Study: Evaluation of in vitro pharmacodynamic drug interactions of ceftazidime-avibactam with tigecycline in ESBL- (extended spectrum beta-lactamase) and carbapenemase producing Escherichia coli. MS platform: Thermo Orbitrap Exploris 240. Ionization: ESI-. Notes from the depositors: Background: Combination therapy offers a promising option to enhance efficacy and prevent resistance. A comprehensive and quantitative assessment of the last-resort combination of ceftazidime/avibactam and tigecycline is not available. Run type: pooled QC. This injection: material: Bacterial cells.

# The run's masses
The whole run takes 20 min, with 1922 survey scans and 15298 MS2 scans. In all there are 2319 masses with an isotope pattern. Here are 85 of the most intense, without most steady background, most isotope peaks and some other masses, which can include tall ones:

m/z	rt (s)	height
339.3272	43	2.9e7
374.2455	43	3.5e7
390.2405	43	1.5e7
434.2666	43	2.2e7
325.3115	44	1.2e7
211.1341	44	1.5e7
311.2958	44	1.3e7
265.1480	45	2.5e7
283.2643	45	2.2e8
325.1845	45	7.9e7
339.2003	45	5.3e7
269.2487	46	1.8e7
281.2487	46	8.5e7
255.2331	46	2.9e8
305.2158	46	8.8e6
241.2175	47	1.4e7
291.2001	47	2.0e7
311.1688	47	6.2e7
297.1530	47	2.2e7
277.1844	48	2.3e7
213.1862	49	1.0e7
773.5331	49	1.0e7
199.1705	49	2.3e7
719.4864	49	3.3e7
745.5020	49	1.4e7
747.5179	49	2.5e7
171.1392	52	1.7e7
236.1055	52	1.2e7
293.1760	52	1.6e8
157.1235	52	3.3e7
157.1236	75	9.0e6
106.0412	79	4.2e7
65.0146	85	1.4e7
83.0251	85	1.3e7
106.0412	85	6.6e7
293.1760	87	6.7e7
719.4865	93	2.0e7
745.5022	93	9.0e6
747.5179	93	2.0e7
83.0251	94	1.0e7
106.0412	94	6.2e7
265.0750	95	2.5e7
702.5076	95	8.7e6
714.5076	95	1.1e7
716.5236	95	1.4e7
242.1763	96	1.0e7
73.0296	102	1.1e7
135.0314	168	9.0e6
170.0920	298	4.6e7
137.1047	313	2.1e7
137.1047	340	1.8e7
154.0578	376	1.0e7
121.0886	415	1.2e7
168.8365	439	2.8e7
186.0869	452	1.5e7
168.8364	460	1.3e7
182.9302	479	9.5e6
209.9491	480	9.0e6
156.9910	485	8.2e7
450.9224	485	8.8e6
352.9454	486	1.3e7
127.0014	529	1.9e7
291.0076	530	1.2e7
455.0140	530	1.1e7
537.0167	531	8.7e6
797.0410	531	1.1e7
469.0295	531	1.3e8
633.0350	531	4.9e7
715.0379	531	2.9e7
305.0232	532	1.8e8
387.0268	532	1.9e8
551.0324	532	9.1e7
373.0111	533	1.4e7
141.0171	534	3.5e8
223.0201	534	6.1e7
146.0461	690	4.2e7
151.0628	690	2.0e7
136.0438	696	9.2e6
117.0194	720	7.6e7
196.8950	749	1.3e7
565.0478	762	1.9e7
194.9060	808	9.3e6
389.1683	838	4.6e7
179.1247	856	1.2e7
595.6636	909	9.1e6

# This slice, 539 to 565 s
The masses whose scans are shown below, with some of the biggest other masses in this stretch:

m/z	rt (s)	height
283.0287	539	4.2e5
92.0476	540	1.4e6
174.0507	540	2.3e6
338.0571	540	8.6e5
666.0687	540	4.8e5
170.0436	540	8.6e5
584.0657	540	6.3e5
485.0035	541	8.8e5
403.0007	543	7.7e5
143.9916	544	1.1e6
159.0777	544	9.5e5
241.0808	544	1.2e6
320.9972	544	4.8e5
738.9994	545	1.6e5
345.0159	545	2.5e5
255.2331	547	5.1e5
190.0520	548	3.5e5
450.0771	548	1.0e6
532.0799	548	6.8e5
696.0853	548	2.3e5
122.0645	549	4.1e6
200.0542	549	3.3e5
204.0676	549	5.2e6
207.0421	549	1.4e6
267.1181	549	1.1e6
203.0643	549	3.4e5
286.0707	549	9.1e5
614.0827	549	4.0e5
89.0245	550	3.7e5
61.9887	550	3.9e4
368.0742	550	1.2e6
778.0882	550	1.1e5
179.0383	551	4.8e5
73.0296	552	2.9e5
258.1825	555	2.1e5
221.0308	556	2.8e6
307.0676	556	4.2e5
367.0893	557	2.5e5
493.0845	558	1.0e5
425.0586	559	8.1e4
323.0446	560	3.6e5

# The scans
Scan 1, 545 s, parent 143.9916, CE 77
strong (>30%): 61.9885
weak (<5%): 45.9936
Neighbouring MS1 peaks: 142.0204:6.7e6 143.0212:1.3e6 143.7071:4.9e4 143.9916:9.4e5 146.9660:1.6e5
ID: Reads as salt cluster ion (C2H3NO5Na-).

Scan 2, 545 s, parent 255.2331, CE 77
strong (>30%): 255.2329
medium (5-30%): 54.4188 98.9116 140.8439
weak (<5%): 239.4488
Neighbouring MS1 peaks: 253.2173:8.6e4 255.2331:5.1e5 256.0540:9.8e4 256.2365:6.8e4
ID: Ion formula probably C16H31O2-. A better scan would help confirm this.

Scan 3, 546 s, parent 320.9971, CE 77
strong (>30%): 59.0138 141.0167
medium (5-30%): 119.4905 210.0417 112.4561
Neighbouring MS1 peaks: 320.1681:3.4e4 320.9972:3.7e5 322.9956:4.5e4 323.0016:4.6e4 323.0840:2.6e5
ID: Reads as salt cluster ion (C8H12O8Na2K-). A better scan would help confirm this.

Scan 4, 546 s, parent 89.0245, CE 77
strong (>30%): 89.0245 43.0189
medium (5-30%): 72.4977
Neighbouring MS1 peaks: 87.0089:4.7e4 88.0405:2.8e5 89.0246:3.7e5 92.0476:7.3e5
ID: Mass differences fit CH2O2 to 43.0189. The ion is C3H5O3-. A better scan would help confirm this.

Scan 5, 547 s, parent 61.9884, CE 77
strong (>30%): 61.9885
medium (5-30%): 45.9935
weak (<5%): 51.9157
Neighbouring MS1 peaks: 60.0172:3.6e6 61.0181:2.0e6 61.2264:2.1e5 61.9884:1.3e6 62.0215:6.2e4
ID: The ion is NO3-. May be an in-source fragment.

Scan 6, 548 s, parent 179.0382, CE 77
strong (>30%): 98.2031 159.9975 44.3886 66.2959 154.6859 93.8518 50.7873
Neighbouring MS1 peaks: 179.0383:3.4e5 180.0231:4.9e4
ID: The ion is C6H11O4S-. A better scan would help confirm this. Some main peaks are unassigned, so the spectrum may be mixed.

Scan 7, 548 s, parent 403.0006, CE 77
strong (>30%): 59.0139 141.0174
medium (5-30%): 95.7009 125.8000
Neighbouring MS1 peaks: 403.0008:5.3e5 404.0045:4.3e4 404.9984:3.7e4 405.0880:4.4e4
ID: Reads as salt cluster ion (C8H15O12PNa3-).

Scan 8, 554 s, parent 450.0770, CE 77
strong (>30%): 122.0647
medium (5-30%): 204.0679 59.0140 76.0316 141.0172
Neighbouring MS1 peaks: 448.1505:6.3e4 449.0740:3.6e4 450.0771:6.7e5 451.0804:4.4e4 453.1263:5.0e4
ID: Candidate ion formulas, none certain: C25H15F3NO2S- 0.16. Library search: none.

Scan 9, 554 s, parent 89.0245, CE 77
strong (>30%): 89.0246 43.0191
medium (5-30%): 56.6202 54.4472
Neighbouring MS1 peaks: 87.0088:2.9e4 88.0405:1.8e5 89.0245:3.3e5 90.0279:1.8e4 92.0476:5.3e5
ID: Mass differences fit CH2O2 to 43.0191. The ion is C3H5O3-. A better scan would help confirm this.

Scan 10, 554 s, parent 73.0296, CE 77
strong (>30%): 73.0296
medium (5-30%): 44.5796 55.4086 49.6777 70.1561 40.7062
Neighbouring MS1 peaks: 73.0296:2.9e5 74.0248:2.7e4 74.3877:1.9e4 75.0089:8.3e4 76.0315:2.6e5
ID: Ion formula probably C3H5O2-. A better scan would help confirm this.

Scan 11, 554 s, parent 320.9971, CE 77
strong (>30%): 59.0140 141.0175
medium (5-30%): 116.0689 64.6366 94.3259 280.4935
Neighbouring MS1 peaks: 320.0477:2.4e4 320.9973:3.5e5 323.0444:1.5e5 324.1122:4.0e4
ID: Reads as salt cluster ion (C8H12O8Na2K-).

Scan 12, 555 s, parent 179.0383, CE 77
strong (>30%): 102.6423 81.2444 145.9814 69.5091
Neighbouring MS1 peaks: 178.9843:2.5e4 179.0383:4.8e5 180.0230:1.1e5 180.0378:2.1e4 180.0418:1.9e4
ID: Ion formula probably C6H11O4S-. A better scan would help confirm this. Some main peaks are unassigned, so the spectrum may be mixed.

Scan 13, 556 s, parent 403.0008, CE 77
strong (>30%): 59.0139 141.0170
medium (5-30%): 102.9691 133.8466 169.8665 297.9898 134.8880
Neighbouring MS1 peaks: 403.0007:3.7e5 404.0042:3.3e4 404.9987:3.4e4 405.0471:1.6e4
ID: Reads as salt cluster ion (C8H15O12PNa3-).

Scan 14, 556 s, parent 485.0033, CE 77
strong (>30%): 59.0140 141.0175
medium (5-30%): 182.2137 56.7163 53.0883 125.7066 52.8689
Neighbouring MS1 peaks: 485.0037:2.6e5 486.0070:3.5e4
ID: Reads as salt cluster ion (C12H18O12Na4K-). A better scan would help confirm this.

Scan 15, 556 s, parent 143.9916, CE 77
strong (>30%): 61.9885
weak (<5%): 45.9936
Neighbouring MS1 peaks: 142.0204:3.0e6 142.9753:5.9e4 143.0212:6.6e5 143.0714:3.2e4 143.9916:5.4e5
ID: Reads as salt cluster ion (C2H3NO5Na-).

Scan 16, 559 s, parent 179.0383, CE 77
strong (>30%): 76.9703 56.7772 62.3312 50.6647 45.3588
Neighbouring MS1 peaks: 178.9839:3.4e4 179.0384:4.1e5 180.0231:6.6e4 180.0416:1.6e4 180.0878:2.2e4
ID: Ion formula probably C6H11O4S-. A better scan would help confirm this.

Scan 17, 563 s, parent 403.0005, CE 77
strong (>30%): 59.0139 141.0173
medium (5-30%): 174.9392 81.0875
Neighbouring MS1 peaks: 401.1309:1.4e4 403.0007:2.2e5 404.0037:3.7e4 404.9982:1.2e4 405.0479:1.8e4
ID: Reads as salt cluster ion (C10H15O10Na3K-). A better scan would help confirm this.

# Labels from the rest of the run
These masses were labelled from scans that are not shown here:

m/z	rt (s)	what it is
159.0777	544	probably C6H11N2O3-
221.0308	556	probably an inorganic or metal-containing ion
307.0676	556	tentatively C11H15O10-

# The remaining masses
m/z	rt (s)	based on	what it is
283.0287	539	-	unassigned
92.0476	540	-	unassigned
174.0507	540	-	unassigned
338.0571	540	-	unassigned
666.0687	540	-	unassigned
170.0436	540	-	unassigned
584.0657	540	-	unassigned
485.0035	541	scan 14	probably a salt cluster ion
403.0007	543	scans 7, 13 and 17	probably a salt cluster ion
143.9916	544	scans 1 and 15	probably a salt cluster ion
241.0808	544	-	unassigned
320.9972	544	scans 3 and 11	probably a salt cluster ion
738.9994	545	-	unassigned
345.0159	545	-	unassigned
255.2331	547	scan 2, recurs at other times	tentatively C16H31O2- (perhaps background, or a peak's tail)
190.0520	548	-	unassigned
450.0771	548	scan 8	unassigned
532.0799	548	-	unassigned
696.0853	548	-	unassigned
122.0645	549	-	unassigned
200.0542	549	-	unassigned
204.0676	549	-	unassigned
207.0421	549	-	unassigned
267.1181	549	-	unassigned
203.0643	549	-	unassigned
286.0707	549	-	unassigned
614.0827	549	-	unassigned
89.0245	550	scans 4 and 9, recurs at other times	probably C3H5O3- (perhaps background, or a peak's tail)
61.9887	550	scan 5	probably NO3-
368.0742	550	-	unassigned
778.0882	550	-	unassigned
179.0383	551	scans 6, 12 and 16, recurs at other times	probably C6H11O4S- (the spectrum may be mixed) (perhaps background, or a peak's tail)
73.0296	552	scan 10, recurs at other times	tentatively C3H5O2- (perhaps background, or a peak's tail)
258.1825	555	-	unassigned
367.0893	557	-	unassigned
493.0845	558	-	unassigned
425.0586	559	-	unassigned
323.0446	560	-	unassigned